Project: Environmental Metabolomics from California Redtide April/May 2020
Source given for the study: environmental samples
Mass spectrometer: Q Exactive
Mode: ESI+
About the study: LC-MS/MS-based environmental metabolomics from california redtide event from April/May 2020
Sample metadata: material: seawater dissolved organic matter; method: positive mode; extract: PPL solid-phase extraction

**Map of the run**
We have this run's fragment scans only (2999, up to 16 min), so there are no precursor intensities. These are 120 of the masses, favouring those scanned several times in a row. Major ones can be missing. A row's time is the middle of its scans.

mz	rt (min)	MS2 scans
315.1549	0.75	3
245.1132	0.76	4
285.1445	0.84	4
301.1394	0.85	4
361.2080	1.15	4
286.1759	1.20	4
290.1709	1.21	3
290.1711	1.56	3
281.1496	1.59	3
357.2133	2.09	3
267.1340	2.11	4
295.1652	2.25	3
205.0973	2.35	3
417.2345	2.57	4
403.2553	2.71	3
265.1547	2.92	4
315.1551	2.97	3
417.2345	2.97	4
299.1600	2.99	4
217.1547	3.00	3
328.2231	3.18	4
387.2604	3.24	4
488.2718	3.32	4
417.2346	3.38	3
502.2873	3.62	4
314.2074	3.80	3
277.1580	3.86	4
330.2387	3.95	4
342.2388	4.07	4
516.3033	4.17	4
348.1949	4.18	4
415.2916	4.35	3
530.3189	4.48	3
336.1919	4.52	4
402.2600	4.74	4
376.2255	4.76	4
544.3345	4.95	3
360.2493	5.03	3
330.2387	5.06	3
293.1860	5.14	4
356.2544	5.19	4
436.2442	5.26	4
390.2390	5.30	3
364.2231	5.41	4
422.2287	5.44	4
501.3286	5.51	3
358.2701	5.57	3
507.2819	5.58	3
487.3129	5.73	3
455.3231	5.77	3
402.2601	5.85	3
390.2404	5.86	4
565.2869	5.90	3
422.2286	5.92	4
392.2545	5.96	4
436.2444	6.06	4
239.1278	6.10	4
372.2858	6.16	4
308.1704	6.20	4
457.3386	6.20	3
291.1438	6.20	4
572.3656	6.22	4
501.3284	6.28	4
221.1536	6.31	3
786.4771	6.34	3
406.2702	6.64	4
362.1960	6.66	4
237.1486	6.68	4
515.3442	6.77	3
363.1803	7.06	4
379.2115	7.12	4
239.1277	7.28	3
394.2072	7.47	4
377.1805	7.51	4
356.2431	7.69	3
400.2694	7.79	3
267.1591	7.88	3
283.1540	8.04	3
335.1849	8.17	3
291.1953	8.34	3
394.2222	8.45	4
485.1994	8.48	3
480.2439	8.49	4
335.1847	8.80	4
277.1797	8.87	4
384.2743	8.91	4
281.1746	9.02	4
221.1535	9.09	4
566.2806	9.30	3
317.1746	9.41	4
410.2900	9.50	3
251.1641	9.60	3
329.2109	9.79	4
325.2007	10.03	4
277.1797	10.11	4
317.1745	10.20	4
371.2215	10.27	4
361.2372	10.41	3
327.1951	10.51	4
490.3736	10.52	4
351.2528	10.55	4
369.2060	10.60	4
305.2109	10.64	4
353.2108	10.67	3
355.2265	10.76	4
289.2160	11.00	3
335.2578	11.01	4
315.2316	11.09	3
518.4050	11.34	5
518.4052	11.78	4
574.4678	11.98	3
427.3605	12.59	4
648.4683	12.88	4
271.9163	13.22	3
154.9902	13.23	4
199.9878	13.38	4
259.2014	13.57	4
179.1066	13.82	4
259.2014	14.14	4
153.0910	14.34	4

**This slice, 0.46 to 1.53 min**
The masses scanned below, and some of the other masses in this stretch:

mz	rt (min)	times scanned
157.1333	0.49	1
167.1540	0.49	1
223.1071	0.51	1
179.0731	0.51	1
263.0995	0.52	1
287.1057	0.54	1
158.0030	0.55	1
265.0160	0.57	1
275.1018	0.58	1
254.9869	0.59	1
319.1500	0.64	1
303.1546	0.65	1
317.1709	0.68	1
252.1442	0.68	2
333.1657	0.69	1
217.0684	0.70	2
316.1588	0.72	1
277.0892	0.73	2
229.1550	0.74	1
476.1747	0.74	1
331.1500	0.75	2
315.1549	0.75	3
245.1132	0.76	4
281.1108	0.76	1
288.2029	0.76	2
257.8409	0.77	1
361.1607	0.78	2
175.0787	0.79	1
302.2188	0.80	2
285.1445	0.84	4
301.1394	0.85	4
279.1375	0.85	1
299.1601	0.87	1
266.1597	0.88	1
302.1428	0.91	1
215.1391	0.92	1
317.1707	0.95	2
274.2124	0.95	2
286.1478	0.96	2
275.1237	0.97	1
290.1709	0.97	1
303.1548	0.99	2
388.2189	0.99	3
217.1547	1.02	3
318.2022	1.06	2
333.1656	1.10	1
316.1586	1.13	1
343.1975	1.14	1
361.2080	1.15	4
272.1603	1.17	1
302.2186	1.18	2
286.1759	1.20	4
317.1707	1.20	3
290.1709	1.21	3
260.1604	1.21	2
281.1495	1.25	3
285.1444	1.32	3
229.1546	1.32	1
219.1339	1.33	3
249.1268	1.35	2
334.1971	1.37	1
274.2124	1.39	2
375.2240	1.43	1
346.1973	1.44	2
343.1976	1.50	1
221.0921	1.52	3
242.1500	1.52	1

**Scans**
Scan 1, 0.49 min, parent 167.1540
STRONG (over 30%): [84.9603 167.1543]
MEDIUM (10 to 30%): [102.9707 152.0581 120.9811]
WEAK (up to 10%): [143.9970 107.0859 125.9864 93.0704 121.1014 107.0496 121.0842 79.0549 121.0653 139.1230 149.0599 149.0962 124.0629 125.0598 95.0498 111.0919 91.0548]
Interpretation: Best ion formula, uncertain: C10H19N2+. This spectrum alone may not be enough to confirm it. Much of the strong signal is not assigned to this ion.

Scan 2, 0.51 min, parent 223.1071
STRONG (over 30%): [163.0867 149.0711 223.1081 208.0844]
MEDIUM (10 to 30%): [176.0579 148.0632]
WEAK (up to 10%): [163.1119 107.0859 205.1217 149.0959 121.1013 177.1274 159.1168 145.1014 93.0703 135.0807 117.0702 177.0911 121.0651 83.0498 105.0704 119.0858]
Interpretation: Ion C11H15N2O3+, likely [M+H]+ of C11H14N2O3; structure open. Estimated probability 0.79.
Assigned peaks: 223.1081 precursor; 208.0844 C10H12N2O3+•; 176.0579 C9H8N2O2+•; 163.0867 C9H11N2O+; 149.0959 C10H13O+; 149.0711 C8H9N2O+; 148.0632 C8H8N2O+•; 121.1013 C9H13+; 107.0859 C8H11+

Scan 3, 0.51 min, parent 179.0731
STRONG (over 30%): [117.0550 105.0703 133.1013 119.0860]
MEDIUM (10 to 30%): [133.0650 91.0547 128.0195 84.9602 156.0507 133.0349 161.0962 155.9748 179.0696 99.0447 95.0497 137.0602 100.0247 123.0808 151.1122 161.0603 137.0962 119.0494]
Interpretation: Best ion formula, uncertain: C10H11O3+.

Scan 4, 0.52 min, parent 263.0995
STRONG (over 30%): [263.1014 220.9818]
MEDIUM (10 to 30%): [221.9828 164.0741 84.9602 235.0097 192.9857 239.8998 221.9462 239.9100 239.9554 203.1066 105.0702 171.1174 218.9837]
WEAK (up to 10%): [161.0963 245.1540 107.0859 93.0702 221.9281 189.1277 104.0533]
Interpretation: Best ion formula, uncertain: C11H16N2NaO4+. This ion alone may not settle the call. Much of the strong signal is not assigned to this ion.

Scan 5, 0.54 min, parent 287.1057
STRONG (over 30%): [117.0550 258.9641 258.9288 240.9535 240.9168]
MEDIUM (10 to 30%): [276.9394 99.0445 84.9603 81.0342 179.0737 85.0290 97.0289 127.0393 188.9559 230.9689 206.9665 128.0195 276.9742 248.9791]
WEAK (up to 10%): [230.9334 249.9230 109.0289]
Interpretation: By mass alone: 127.0393 C6H7O3+, 117.0550 C5H9O3+, 109.0289 C6H5O2+, 99.0445 C5H7O2+, 97.0289 C5H5O2+, 85.0290 C4H5O2+. Formula: undetermined. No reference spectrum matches.

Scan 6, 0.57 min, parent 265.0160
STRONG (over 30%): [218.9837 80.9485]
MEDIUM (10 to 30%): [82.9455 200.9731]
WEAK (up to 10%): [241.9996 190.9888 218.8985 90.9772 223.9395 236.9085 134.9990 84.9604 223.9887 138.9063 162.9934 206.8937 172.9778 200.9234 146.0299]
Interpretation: Likely inorganic or metal-containing ion. Estimated probability 0.80.

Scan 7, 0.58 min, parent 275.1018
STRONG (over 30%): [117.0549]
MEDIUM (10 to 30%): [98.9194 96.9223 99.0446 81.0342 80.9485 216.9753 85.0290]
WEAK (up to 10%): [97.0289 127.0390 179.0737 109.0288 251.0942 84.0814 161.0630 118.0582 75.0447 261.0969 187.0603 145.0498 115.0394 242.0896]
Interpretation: By mass alone: 127.0390 C6H7O3+, 117.0549 C5H9O3+, 109.0288 C6H5O2+, 99.0446 C5H7O2+, 97.0289 C5H5O2+, 85.0290 C4H5O2+. Candidate ion formulas, none certain: C14H15N2O4+ 0.20. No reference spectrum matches.

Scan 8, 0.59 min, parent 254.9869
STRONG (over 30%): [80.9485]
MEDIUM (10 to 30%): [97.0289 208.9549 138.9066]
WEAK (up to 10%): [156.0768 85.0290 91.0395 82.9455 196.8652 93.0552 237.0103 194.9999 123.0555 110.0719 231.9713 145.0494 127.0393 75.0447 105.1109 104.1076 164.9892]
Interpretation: Likely inorganic or metal-containing ion. A better scan would help confirm this. Estimated probability 0.78.

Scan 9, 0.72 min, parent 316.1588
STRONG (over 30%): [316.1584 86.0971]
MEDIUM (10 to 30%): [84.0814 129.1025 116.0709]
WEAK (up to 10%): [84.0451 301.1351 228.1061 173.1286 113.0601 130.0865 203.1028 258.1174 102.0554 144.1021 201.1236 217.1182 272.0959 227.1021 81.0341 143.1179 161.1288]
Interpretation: Best ion formula, uncertain: C14H23N2O6+. The selected precursor is its M+1 isotope peak. Estimated probability 0.75.

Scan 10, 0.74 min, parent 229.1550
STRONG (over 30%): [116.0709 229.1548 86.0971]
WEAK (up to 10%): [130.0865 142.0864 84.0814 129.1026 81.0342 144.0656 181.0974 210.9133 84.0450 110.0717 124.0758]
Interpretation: Tentatively H-Ile-Pro-OH, CCC(C)C(N)C(=O)N1CCCC1C(=O)O or a related isomer (C11H20N2O3, [M+H]+). Estimated probability 0.51.
Candidates for C11H20N2O3 [M+H]+, with the chance of each: H-Ile-Pro-OH, CCC(C)C(N)C(=O)N1CCCC1C(=O)O 0.18; Leucylproline, CC(C)CC(N)C(=O)N1CCCC1C(=O)O 0.14; not listed 0.68
Assigned peaks: 229.1548 precursor; 142.0864 C7H12NO2+; 130.0865 C6H12NO2+; 129.1026 C6H13N2O+; 116.0709 C5H10NO2+; 86.0971 C5H12N+; 84.0814 C5H10N+

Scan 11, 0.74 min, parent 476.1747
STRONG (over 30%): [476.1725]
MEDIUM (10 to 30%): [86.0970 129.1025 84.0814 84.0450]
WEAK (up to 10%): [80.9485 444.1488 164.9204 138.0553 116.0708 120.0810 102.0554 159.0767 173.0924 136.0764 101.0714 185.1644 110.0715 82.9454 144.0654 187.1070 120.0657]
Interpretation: Losses from the precursor: CH4O to 444.1488. By mass alone: 173.0924 C7H13N2O3+, 159.0767 C6H11N2O3+, 144.0654 C6H10NO3+, 138.0553 C7H8NO2+, 136.0764 C8H10NO+, 129.1025 C6H13N2O+, 120.0810 C8H10N+, 120.0657 C4H10NO3+, 116.0708 C5H10NO2+, 110.0715 C5H8N3+, 102.0554 C4H8NO2+, 101.0714 C4H9N2O+, 86.0970 C5H12N+, 84.0814 C5H10N+, 84.0450 C4H6NO+. Candidate ion formulas, none certain: C25H26N5O3S+ 0.14. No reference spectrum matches.

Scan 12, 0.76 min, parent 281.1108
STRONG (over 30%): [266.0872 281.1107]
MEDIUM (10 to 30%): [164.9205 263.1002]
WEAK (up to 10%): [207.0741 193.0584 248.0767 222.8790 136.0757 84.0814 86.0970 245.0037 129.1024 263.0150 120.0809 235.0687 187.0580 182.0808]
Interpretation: Best ion formula, uncertain: C11H18N2NaO5+. Estimated probability 0.53.
Candidates for C11H18N2O5 [M+Na]+, with the chance of each: COC1=C(N)CC(O)(CO)CC1=NC=C(O)CO (in silico) 0.16; not listed 0.84
Assigned peaks: 281.1107 precursor; 266.0872 C10H15N2NaO5+•; 263.1002 C11H16N2NaO4+

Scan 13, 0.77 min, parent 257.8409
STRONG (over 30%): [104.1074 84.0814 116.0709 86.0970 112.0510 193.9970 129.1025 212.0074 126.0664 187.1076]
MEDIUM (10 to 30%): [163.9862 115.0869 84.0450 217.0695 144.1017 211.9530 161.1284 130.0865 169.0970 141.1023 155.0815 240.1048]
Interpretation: Formula: undetermined. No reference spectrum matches.

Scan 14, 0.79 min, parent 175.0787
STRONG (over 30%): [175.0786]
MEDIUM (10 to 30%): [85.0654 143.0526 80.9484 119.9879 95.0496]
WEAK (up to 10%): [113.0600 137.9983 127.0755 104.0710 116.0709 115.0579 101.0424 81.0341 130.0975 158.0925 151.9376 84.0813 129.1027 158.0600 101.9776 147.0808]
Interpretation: Losses from the precursor: CH4O to 143.0526, CH4S to 127.0755, C2H4O2 to 115.0579. By mass alone: 130.0975 C5H12N3O+, 129.1027 C6H13N2O+, 127.0755 C7H11O2+, 113.0600 C6H9O2+, 85.0654 C5H9O+. Formula: undetermined. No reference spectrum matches.

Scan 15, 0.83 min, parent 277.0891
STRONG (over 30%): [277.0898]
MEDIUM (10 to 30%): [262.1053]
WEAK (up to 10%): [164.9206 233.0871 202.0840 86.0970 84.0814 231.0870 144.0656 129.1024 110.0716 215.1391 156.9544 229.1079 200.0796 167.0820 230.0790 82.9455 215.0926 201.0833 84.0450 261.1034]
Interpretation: By mass alone: 144.0656 C6H10NO3+, 129.1024 C6H13N2O+, 110.0716 C5H8N3+. Formula: undetermined. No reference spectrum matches.

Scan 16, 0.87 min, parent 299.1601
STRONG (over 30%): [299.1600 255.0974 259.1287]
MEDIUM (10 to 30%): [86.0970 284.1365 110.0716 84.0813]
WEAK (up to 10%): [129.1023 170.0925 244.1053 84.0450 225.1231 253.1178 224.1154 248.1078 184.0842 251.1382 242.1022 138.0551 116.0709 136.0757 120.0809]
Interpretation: Best ion formula, uncertain: C14H23N2O5+. This ion alone may not settle the call. Estimated probability 0.66.
Assigned peaks: 299.1600 precursor; 284.1365 C13H20N2O5+•; 259.1287 C11H19N2O5+; 255.0974 C11H15N2O5+; 253.1178 C12H17N2O4+; 244.1053 C10H16N2O5+•; 242.1022 C11H16NO5+; 225.1231 C11H17N2O3+; 224.1154 C11H16N2O3+•; 184.0842 C8H12N2O3+•; 138.0551 C7H8NO2+; 136.0757 C8H10NO+; 129.1023 C6H13N2O+; 120.0809 C8H10N+; 116.0709 C5H10NO2+; 86.0970 C5H12N+; 84.0813 C5H10N+; 84.0450 C4H6NO+

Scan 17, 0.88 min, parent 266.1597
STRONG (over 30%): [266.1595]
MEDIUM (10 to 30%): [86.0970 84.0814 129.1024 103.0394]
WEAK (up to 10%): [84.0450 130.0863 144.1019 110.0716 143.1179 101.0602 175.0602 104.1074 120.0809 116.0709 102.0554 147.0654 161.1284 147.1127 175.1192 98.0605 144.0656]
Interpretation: Losses from the precursor: C6H12O6 to 86.0970. By mass alone: 161.1284 C7H17N2O2+, 147.1127 C6H15N2O2+, 147.0654 C6H11O4+, 144.1019 C7H14NO2+, 143.1179 C7H15N2O+, 130.0863 C6H12NO2+, 129.1024 C6H13N2O+, 116.0709 C5H10NO2+, 110.0716 C5H8N3+, 104.1074 C5H14NO+, 103.0394 C4H7O3+, 102.0554 C4H8NO2+, 101.0602 C5H9O2+, 98.0605 C5H8NO+, 86.0970 C5H12N+, 84.0814 C5H10N+, 84.0450 C4H6NO+. Formula: undetermined. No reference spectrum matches.

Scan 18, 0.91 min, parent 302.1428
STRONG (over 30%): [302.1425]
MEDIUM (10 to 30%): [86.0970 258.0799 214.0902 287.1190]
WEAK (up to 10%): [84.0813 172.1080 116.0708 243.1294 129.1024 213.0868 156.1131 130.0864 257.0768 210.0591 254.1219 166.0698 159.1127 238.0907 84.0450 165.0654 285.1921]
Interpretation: Ion formula C13H21N2O6+; adduct and structure open. The selected precursor is its M+1 isotope peak.

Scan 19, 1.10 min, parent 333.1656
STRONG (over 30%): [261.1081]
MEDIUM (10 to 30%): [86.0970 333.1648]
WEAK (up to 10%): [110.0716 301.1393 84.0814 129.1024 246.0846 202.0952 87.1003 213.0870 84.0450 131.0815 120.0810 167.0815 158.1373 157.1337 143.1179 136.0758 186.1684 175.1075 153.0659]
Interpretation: Best ion formula, uncertain: C14H25N2O7+. This ion alone may not settle the call. Estimated probability 0.72.
Assigned peaks: 333.1648 precursor; 301.1393 C13H21N2O6+; 261.1081 C10H17N2O6+; 129.1024 C6H13N2O+; 86.0970 C5H12N+; 84.0814 C5H10N+

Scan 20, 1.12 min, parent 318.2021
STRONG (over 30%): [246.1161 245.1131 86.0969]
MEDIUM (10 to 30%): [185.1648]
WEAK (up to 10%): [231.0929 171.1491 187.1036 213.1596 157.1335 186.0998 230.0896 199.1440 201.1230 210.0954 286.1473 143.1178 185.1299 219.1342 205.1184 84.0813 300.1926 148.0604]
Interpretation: Ion C14H28N3O5+, likely [M+H]+ of C14H27N3O5; structure open. Estimated probability 0.98.
Assigned peaks: 245.1131 C10H17N2O5+; 213.1596 C11H21N2O2+; 185.1648 C10H21N2O+; 171.1491 C9H19N2O+; 157.1335 C8H17N2O+; 86.0969 C5H12N+

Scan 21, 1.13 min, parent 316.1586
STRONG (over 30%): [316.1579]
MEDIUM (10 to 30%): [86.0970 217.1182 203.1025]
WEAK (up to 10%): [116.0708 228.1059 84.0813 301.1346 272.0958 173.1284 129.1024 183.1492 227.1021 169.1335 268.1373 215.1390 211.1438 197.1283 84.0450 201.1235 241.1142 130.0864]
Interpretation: By mass alone: 130.0864 C6H12NO2+, 129.1024 C6H13N2O+, 116.0708 C5H10NO2+, 86.0970 C5H12N+, 84.0813 C5H10N+, 84.0450 C4H6NO+. Formula: undetermined. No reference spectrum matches.

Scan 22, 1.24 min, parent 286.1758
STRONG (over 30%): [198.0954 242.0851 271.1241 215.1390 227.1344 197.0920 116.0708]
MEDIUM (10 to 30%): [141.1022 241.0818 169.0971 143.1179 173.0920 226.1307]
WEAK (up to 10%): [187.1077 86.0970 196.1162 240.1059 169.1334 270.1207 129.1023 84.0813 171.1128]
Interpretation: Ion C13H24N3O4+, likely [M+H]+ of C13H23N3O4; structure open.

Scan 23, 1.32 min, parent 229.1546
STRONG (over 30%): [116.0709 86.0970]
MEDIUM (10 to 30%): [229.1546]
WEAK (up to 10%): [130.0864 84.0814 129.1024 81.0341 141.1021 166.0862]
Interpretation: Tentatively H-Ile-Pro-OH, CCC(C)C(N)C(=O)N1CCCC1C(=O)O or a related isomer (C11H20N2O3, [M+H]+). Estimated probability 0.51. Likely class: Carboxylic acids and derivatives.
Candidates for C11H20N2O3 [M+H]+, with the chance of each: H-Ile-Pro-OH, CCC(C)C(N)C(=O)N1CCCC1C(=O)O 0.18; Leucylproline, CC(C)CC(N)C(=O)N1CCCC1C(=O)O 0.14; not listed 0.68
Assigned peaks: 229.1546 precursor; 130.0864 C6H12NO2+; 116.0709 C5H10NO2+; 86.0970 C5H12N+

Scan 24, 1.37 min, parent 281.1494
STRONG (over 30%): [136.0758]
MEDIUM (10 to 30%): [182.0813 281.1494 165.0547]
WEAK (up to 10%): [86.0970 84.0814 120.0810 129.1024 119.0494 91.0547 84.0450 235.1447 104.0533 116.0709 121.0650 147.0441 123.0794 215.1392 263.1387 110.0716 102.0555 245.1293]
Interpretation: Ion C14H21N2O4+, likely [M+H]+ of C14H20N2O4; structure open. Estimated probability 0.98.
Candidates for C14H20N2O4 [M+H]+, with the chance of each: Val-Tyr, CC(C)C(N)C(=O)NC(Cc1ccc(O)cc1)C(=O)O 0.13; 2-(5-aminopentanoylamino)-3-(4-hydroxyphenyl)propanoic acid, NCCCCC(=O)NC(Cc1ccc(O)cc1)C(=O)O 0.09; Tyrosyl-Valine, CC(C)C(NC(=O)C(N)Cc1ccc(O)cc1)C(=O)O 0.06; not listed 0.72
Assigned peaks: 281.1494 precursor; 182.0813 C9H12NO3+; 165.0547 C9H9O3+; 136.0758 C8H10NO+; 129.1024 C6H13N2O+; 120.0810 C8H10N+; 119.0494 C8H7O+; 91.0547 C7H7+; 86.0970 C5H12N+; 84.0814 C5H10N+; 84.0450 C4H6NO+

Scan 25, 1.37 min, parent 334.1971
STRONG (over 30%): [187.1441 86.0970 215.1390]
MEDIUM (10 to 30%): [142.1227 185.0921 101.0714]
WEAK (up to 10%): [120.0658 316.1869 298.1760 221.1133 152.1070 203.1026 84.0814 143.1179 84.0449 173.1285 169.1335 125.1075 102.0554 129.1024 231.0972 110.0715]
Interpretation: Tentatively Thr-Thr-Ile, CCC(C)C(NC(=O)C(NC(=O)C(N)C(C)O)C(C)O)C(=O)O or a related isomer (C14H27N3O6, [M+H]+). Estimated probability 0.50.
Assigned peaks: 316.1869 C14H26N3O5+; 298.1760 C14H24N3O4+; 221.1133 C8H17N2O5+; 215.1390 C10H19N2O3+; 203.1026 C8H15N2O4+; 187.1441 C9H19N2O2+; 185.0921 C8H13N2O3+; 173.1285 C8H17N2O2+; 169.1335 C9H17N2O+; 152.1070 C9H14NO+; 143.1179 C7H15N2O+; 142.1227 C8H16NO+; 125.1075 C7H13N2+; 120.0658 C4H10NO3+; 102.0554 C4H8NO2+; 101.0714 C4H9N2O+; 86.0970 C5H12N+; 84.0814 C5H10N+; 84.0449 C4H6NO+

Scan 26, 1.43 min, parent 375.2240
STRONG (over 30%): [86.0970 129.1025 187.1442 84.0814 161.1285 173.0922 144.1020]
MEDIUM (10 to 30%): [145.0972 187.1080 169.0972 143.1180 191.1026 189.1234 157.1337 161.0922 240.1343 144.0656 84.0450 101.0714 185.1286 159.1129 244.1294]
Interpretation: Ion C16H31N4O6+, likely [M+H]+ of C16H30N4O6; structure open. Estimated probability 0.89.
Assigned peaks: 244.1294 C10H18N3O4+; 240.1343 C11H18N3O3+; 191.1026 C7H15N2O4+; 189.1234 C8H17N2O3+; 187.1442 C9H19N2O2+; 187.1080 C8H15N2O3+; 185.1286 C9H17N2O2+; 173.0922 C7H13N2O3+; 169.0972 C8H13N2O2+; 161.1285 C7H17N2O2+; 161.0922 C6H13N2O3+; 159.1129 C7H15N2O2+; 157.1337 C8H17N2O+; 145.0972 C6H13N2O2+; 144.1020 C7H14NO2+; 144.0656 C6H10NO3+; 143.1180 C7H15N2O+; 129.1025 C6H13N2O+; 101.0714 C4H9N2O+; 86.0970 C5H12N+; 84.0814 C5H10N+; 84.0450 C4H6NO+

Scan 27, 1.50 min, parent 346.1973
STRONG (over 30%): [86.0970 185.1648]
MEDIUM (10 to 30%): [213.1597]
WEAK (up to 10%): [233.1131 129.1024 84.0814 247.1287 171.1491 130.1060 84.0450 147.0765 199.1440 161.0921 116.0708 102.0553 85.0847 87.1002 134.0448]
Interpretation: Ion C15H28N3O6+, likely [M+H]+ of C15H27N3O6; structure open. Estimated probability 1.00.
Assigned peaks: 247.1287 C10H19N2O5+; 233.1131 C9H17N2O5+; 213.1597 C11H21N2O2+; 185.1648 C10H21N2O+; 171.1491 C9H19N2O+; 129.1024 C6H13N2O+; 86.0970 C5H12N+; 84.0814 C5H10N+

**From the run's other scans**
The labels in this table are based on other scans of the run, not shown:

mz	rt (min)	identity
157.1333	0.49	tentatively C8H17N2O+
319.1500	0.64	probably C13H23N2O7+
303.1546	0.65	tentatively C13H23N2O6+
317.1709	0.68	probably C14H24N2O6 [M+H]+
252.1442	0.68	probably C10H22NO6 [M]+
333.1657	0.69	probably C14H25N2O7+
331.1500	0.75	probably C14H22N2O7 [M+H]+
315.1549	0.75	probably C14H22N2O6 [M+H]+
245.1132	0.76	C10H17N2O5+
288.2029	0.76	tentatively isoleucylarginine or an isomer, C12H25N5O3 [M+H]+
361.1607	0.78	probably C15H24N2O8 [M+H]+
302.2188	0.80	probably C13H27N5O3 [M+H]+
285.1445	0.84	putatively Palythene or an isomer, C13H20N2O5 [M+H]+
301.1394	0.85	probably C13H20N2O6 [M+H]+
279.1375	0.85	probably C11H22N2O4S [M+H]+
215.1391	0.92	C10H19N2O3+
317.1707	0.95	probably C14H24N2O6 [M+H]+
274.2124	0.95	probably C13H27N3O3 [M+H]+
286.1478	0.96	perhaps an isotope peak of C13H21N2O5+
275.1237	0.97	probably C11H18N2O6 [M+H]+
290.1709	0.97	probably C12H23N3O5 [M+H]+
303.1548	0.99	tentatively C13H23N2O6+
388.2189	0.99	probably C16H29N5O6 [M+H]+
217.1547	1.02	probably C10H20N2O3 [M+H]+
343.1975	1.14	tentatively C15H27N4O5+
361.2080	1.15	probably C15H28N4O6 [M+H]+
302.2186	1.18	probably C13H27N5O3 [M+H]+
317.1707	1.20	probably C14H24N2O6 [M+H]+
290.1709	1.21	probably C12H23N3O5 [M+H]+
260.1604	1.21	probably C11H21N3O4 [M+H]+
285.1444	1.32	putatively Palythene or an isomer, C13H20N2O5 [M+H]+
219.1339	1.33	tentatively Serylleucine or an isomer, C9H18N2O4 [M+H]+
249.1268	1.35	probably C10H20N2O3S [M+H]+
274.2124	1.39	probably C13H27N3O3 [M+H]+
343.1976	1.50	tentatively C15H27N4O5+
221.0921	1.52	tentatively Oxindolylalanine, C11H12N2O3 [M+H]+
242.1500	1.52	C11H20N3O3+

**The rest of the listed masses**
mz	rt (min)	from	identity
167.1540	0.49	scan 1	tentatively C10H19N2+ (the spectrum may be mixed)
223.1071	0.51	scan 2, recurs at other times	probably C11H14N2O3 [M+H]+ (perhaps background, or a peak's tail)
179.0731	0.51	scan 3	tentatively C10H11O3+
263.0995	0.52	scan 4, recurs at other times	tentatively C11H16N2NaO4+ (the spectrum may be mixed) (perhaps background, or a peak's tail)
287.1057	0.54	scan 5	not assigned
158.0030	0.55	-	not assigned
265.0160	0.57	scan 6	probably an inorganic or metal-containing ion
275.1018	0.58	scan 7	not assigned
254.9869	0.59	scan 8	probably an inorganic or metal-containing ion
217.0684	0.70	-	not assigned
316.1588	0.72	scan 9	perhaps an isotope peak of C14H23N2O6+
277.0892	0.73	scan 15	not assigned
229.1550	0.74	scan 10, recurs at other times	tentatively H-Ile-Pro-OH or an isomer, C11H20N2O3 [M+H]+ (perhaps background, or a peak's tail)
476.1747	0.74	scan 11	not assigned
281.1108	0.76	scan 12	tentatively C11H18N2NaO5+
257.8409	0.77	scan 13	not assigned
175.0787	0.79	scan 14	not assigned
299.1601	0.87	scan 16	tentatively C14H23N2O5+
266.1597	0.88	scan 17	not assigned
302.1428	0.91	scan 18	perhaps an isotope peak of C13H21N2O6+
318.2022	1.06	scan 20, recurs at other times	probably C14H27N3O5 [M+H]+ (perhaps background, or a peak's tail)
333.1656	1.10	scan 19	tentatively C14H25N2O7+
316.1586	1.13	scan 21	not assigned
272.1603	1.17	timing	probably [M+H-H2O]+ of the molecule that gives 290.1709 (C12H23N3O5)
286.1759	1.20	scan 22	probably C13H23N3O4 [M+H]+
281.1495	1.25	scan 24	probably C14H20N2O4 [M+H]+
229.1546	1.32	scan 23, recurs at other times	tentatively H-Ile-Pro-OH or an isomer, C11H20N2O3 [M+H]+ (perhaps background, or a peak's tail)
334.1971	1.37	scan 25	tentatively Thr-Thr-Ile or an isomer, C14H27N3O6 [M+H]+
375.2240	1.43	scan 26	probably C16H30N4O6 [M+H]+
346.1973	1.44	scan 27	probably C15H27N3O6 [M+H]+

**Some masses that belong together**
- At 1.21 min, 2 masses probably come from one molecule, C12H23N3O5: 290.1709 [M+H]+ and 272.1603 [M+H-H2O]+.